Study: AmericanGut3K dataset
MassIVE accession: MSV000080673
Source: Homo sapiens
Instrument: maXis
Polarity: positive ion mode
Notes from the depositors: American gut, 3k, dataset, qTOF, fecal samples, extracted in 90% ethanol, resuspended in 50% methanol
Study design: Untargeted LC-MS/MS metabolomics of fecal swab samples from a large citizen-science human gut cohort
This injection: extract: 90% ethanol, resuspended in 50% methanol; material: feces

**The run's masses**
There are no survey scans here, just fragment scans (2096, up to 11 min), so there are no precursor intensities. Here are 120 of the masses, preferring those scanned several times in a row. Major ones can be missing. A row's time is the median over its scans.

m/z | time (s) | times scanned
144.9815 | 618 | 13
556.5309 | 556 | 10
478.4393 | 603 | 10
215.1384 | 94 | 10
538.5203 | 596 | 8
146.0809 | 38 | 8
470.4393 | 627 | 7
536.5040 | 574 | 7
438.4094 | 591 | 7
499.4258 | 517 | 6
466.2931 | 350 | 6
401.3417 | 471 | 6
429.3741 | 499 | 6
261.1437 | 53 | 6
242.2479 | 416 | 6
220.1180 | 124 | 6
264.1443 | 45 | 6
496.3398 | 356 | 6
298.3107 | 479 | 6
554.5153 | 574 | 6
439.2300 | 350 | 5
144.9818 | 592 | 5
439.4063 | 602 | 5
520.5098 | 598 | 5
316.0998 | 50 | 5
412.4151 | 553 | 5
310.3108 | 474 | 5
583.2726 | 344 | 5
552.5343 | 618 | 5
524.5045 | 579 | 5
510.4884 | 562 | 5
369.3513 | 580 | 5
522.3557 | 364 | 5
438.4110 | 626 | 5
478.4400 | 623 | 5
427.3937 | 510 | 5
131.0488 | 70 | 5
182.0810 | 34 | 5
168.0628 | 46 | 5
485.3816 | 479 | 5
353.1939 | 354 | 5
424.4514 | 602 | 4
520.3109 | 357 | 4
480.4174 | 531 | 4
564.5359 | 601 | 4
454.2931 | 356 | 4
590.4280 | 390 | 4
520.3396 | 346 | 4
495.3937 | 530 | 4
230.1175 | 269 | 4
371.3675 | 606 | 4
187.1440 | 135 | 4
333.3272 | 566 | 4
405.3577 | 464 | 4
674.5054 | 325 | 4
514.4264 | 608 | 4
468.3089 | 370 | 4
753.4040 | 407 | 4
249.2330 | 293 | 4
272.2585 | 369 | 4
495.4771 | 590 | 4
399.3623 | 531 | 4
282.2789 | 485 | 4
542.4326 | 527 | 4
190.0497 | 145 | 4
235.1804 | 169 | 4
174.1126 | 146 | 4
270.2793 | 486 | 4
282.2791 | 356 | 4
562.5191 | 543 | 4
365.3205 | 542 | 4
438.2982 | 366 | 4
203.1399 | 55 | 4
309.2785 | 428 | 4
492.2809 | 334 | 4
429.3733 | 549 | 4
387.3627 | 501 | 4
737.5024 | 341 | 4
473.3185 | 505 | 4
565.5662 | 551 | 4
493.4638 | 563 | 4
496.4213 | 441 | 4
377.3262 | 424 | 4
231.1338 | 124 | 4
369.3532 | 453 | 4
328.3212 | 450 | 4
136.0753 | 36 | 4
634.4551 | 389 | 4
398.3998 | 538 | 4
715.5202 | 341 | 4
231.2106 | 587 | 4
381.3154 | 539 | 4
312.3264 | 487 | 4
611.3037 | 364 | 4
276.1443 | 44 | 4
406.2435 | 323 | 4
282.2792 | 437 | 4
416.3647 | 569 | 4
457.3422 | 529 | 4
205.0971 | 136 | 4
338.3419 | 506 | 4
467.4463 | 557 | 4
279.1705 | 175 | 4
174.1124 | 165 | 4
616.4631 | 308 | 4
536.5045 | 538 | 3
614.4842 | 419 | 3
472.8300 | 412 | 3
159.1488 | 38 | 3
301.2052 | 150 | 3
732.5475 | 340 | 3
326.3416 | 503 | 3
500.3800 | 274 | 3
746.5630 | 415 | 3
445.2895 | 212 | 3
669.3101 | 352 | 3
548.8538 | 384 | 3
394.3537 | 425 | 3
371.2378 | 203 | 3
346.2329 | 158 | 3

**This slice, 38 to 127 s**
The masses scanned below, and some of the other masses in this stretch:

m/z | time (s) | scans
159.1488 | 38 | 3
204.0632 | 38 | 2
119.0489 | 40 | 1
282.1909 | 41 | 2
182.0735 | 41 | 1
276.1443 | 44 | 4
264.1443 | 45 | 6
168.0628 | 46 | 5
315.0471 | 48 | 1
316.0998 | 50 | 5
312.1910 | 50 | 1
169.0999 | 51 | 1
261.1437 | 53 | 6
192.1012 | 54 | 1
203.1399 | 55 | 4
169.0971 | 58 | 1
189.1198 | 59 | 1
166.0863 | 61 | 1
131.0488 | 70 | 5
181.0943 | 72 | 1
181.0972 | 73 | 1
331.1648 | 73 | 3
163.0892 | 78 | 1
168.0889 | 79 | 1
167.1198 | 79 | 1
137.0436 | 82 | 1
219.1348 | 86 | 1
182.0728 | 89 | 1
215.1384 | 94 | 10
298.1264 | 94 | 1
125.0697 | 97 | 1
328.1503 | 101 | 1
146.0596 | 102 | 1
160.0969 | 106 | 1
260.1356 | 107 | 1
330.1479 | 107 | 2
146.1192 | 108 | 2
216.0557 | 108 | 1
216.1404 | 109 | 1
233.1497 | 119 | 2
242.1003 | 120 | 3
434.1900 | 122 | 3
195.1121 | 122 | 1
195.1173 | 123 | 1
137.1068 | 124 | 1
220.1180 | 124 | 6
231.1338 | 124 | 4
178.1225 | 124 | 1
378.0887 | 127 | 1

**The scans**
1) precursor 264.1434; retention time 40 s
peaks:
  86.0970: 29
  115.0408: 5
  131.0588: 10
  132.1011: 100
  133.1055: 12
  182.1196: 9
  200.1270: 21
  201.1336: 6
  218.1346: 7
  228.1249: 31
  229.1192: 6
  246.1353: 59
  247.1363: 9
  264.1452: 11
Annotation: Likely formula C11H21NO6 ([M+H]+, ion C11H22NO6+). This scan alone may not settle the call.
Peak assignments:
- 86.0970 C5H12N+
- 132.1011 C6H14NO2+
- 200.1270 C10H18NO3+ (loss of CH2O2 + H2O)
- 264.1452 C11H22NO6+ (precursor)
Possible structures for C11H21NO6 [M+H]+ (probability):
- CC(C)CC(NCC(=O)C(O)C(O)CO)C(=O)O, p=14%
- CC(C)CC(NCC1(O)OCC(O)C1O)C(=O)O (in silico), p=4%
- not listed, p=82%

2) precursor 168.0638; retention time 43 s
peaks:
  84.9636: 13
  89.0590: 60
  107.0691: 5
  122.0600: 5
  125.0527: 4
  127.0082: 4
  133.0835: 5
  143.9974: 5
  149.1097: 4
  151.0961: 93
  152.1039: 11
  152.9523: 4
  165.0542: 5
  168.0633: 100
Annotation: Small ions: 122.0600 C7H8NO+, 89.0590 C4H9O2+. Commonly read as 89.0590 (polyethylene glycol unit), though other structures fit.

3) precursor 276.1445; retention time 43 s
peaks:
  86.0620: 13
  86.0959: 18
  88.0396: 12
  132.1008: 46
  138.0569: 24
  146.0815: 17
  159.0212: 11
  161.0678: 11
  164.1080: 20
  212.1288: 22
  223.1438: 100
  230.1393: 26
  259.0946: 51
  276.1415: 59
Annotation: Precursor loses CH2O2 to 230.1393, CH2O2 + H2O to 212.1288. Small ions: 86.0959 C5H12N+. Commonly read as 86.0959 (leucine or isoleucine immonium), though other structures fit.

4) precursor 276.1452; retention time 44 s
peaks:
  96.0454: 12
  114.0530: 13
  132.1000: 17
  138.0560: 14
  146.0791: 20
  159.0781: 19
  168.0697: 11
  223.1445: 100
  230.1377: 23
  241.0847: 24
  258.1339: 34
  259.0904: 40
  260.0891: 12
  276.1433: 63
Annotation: Best ion formula, uncertain: C12H22NO6+. This scan alone may not settle the call. Much of the strong signal is not assigned to this ion.

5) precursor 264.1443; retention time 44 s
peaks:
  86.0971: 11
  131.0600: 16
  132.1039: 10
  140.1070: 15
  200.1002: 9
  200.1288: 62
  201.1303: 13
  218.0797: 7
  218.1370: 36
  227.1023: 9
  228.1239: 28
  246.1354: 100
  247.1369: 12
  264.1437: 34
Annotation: The ion is C11H22NO6+. This scan alone may not settle the call.

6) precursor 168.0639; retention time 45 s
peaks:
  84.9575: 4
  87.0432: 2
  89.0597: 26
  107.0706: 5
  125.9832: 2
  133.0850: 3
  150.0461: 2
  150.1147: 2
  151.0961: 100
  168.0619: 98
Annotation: Small ions: 89.0597 C4H9O2+. Commonly read as 89.0597 (polyethylene glycol unit), though other structures fit.

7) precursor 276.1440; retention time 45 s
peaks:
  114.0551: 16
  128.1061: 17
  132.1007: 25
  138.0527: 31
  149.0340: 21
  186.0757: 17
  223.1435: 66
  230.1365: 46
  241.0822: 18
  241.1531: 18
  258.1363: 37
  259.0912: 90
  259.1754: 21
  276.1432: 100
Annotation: Best ion formula, uncertain: C12H22NO6+.

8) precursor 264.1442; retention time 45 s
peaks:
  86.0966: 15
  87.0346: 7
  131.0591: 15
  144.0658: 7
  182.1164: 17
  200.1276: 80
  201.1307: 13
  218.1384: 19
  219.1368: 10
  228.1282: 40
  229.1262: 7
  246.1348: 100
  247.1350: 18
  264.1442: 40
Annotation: The ion is C11H22NO6+. This scan alone may not settle the call.

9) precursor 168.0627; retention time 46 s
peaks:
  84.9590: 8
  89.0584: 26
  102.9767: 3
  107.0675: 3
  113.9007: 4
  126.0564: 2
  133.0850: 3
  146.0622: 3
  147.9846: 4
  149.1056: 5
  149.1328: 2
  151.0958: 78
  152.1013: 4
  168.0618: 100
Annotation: Best ion formula, uncertain: C6H11NNaO3+. This ion alone may not settle the call.

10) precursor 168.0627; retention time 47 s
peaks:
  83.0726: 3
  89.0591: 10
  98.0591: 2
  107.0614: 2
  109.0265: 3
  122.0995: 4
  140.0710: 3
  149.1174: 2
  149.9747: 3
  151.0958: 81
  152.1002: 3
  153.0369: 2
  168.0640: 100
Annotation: The ion is C6H11NNaO3+. This ion alone may not settle the call.

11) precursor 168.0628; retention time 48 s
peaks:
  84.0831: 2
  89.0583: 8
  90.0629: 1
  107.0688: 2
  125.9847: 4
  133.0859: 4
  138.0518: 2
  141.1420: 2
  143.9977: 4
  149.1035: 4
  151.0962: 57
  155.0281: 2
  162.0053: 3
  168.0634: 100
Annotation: The ion is C6H11NNaO3+. This ion alone may not settle the call.

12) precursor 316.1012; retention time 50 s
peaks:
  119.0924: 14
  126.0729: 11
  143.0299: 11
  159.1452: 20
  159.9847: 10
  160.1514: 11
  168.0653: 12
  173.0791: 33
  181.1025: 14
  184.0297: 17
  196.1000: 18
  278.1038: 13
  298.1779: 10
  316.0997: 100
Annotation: Best ion formula, uncertain: C11H19NNaO8+. This ion alone may not settle the call.

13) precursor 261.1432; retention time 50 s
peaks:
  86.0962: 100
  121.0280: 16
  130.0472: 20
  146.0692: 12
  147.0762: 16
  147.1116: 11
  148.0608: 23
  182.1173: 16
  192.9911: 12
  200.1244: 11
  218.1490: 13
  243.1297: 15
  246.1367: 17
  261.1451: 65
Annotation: Small ions: 147.0762 C5H11N2O3+, 86.0962 C5H12N+. Commonly read as 86.0962 (leucine or isoleucine immonium), though other structures fit.

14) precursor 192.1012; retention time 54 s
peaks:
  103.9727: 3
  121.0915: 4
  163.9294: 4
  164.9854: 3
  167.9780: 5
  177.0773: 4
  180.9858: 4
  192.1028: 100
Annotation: The ion is C11H14NO2+. May be an in-source fragment.

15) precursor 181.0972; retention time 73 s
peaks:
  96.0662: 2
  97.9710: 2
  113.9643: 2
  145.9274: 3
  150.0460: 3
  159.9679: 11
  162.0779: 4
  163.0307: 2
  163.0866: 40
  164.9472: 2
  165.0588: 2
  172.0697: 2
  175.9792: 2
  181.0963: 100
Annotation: The ion is C9H13N2O2+.
Peak assignments:
- 163.0866 C9H11N2O+ (loss of H2O)
- 181.0963 C9H13N2O2+ (precursor)

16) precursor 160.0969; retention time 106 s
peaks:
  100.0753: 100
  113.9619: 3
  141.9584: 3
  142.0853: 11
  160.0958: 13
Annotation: Likely formula C7H13NO3 ([M+H]+, ion C7H14NO3+).
Peak assignments:
- 100.0753 C5H10NO+ (loss of C2H4O2)
- 142.0853 C7H12NO2+ (loss of H2O)
- 160.0958 C7H14NO3+ (precursor)
Possible structures for C7H13NO3 [M+H]+ (probability):
- C2:0 N-Acyl 5-aminovaleric acid, CC(=O)NCCCCC(=O)O, p=25%
- not listed, p=75%

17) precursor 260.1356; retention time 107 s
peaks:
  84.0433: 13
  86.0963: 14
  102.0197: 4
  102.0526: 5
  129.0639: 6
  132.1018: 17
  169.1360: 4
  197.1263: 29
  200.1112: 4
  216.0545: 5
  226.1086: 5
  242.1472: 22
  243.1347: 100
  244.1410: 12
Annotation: Small ions: 132.1018 C6H14NO2+, 86.0963 C5H12N+.

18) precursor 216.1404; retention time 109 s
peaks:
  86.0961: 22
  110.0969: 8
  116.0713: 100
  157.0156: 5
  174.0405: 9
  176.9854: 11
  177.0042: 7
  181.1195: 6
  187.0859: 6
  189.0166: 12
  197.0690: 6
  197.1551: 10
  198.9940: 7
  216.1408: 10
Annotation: Small ions: 86.0961 C5H12N+. Commonly read as 86.0961 (leucine or isoleucine immonium), though other structures fit.

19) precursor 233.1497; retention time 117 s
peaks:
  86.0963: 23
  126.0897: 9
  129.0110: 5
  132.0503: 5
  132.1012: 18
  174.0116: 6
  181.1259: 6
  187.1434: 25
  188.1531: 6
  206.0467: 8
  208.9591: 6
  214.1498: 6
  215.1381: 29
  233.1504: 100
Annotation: Likely formula C10H20N2O4 ([M+H]+, ion C10H21N2O4+). Likely class: Carboxylic acids and derivatives.
Peak assignments:
- 86.0963 C5H12N+
- 132.1012 C6H14NO2+
- 187.1434 C9H19N2O2+ (loss of CH2O2)
- 215.1381 C10H19N2O3+ (loss of H2O)
- 233.1504 C10H21N2O4+ (precursor)
Possible structures for C10H20N2O4 [M+H]+ (probability):
- 2-[(3-amino-2-hydroxybutanoyl)amino]-4-methylpentanoic acid, CC(C)CC(NC(=O)C(O)C(C)N)C(=O)O, p=9%
- Threonylleucine, CC(C)CC(NC(=O)C(N)C(C)O)C(=O)O, p=5%
- not listed, p=86%

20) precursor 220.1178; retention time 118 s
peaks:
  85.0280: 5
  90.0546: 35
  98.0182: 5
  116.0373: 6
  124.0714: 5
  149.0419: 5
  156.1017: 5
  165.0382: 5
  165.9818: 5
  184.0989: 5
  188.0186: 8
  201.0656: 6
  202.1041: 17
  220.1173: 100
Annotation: Likely formula C9H17NO5 ([M+H]+, ion C9H18NO5+).

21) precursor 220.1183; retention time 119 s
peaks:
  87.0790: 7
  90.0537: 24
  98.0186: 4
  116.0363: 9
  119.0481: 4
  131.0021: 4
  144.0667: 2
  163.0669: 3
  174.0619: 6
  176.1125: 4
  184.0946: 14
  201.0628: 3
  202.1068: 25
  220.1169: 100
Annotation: The ion is C9H18NO5+. This scan alone may not settle the call.

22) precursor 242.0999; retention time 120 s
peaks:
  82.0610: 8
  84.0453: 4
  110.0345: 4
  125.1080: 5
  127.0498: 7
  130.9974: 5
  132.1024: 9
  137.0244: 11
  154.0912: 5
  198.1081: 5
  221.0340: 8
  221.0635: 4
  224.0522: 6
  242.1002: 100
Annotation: Appears at about the same time as scan 20, and together they fit one molecule, C9H17NO5, as [M+H]+ there and [M+Na]+ here. The ion is then C9H17NNaO5+.

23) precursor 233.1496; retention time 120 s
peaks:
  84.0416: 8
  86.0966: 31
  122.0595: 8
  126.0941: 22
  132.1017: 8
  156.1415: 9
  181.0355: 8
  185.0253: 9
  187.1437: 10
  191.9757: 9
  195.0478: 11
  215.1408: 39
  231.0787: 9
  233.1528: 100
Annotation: Precursor loses CH2O2 to 187.1437. Small ions: 132.1017 C6H14NO2+, 86.0966 C5H12N+. Commonly read as 86.0966 (leucine or isoleucine immonium), though other structures fit.

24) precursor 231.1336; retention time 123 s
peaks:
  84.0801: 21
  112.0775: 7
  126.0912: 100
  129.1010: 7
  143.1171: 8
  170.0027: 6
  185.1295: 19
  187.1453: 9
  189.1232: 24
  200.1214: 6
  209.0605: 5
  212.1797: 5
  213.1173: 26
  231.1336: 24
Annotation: Formula candidates: C10H19N2O4+ 0.55. The first would be C10H18N2O4 as [M+H]+. Assuming C10H19N2O4+: peaks explained: 189.1232 C8H17N2O3+, 143.1171 C7H15N2O+, 129.1010 C6H13N2O+, 126.0912 C7H12NO+, 84.0801 C5H10N+. Precursor loses C2H2O to 189.1232.

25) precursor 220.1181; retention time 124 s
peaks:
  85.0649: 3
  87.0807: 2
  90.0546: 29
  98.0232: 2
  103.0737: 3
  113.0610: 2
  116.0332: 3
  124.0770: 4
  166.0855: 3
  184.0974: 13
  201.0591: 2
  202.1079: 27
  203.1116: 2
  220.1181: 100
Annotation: The ion is C9H18NO5+. This scan alone may not settle the call.

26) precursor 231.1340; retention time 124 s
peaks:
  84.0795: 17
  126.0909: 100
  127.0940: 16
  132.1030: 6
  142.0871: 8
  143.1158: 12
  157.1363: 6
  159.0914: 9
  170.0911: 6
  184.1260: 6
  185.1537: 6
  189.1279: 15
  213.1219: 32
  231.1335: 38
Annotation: Tentatively N,N'-Diacetyl-lysine, CC(=O)NCCCCC(NC(C)=O)C(=O)O (C10H18N2O4, [M+H]+). The call may need more than this one scan.
Peak assignments:
- 126.0909 C7H12NO+
- 159.0914 C10H11N2+
- 213.1219 C10H17N2O3+ (loss of H2O)
- 231.1335 C10H19N2O4+ (precursor)
Possible structures for C10H18N2O4 [M+H]+ (probability):
- N,N'-Diacetyl-lysine, CC(=O)NCCCCC(NC(C)=O)C(=O)O, p=51%
- not listed, p=49%

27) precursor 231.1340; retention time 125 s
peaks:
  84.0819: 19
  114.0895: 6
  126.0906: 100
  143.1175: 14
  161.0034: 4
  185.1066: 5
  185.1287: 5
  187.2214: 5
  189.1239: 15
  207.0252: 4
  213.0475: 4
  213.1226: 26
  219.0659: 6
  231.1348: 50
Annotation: Tentatively N,N'-Diacetyl-lysine, CC(=O)NCCCCC(NC(C)=O)C(=O)O (C10H18N2O4, [M+H]+). The call may need more than this one scan.
Peak assignments:
- 126.0906 C7H12NO+
- 143.1175 C7H15N2O+ (loss of C3H4O3)
- 185.1287 C9H17N2O2+ (loss of CH2O2)
- 213.1226 C10H17N2O3+ (loss of H2O)
- 231.1348 C10H19N2O4+ (precursor)
Possible structures for C10H18N2O4 [M+H]+ (probability):
- N,N'-Diacetyl-lysine, CC(=O)NCCCCC(NC(C)=O)C(=O)O, p=51%
- not listed, p=49%

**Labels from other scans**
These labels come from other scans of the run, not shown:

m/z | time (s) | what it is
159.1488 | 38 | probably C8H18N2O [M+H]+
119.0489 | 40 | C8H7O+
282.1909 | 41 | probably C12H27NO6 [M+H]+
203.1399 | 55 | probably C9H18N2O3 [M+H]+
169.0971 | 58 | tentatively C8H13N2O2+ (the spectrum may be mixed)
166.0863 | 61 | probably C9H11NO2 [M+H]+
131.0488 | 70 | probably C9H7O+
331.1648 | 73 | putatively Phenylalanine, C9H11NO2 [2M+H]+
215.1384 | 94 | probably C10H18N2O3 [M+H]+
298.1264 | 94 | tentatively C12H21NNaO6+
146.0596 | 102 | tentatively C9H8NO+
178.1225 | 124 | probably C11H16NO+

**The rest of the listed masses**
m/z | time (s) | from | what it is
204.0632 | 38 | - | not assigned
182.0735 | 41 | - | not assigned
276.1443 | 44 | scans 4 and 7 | tentatively C12H22NO6+ (the spectrum may be mixed)
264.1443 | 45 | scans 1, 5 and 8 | probably C11H21NO6 [M+H]+
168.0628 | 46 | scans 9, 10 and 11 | tentatively C6H11NNaO3+
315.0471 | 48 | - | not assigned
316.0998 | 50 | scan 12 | tentatively C11H19NNaO8+
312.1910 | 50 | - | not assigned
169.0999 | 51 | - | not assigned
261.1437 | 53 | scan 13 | not assigned
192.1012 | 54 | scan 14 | probably C11H14NO2+
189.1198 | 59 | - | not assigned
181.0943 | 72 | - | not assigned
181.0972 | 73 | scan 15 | C9H13N2O2+
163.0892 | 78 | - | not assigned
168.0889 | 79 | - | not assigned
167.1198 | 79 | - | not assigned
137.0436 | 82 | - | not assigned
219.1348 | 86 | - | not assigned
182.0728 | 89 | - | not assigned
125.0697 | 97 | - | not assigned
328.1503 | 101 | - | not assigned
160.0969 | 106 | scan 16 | probably C7H13NO3 [M+H]+
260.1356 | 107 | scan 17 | not assigned
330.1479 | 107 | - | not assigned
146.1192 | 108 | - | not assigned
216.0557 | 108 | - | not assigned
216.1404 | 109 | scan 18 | not assigned
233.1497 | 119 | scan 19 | probably C10H20N2O4 [M+H]+
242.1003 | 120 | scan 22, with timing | probably [M+Na]+ of the molecule that gives 220.1180 (C9H17NO5)
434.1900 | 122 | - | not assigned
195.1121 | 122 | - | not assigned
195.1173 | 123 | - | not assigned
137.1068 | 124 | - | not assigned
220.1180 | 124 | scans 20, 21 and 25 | probably C9H17NO5 [M+H]+
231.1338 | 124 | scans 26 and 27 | tentatively N,N'-Diacetyl-lysine, C10H18N2O4 [M+H]+
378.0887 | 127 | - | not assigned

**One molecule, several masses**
- At 124 s, 2 masses probably come from one molecule, C9H17NO5: 220.1180 [M+H]+ and 242.1003 [M+Na]+.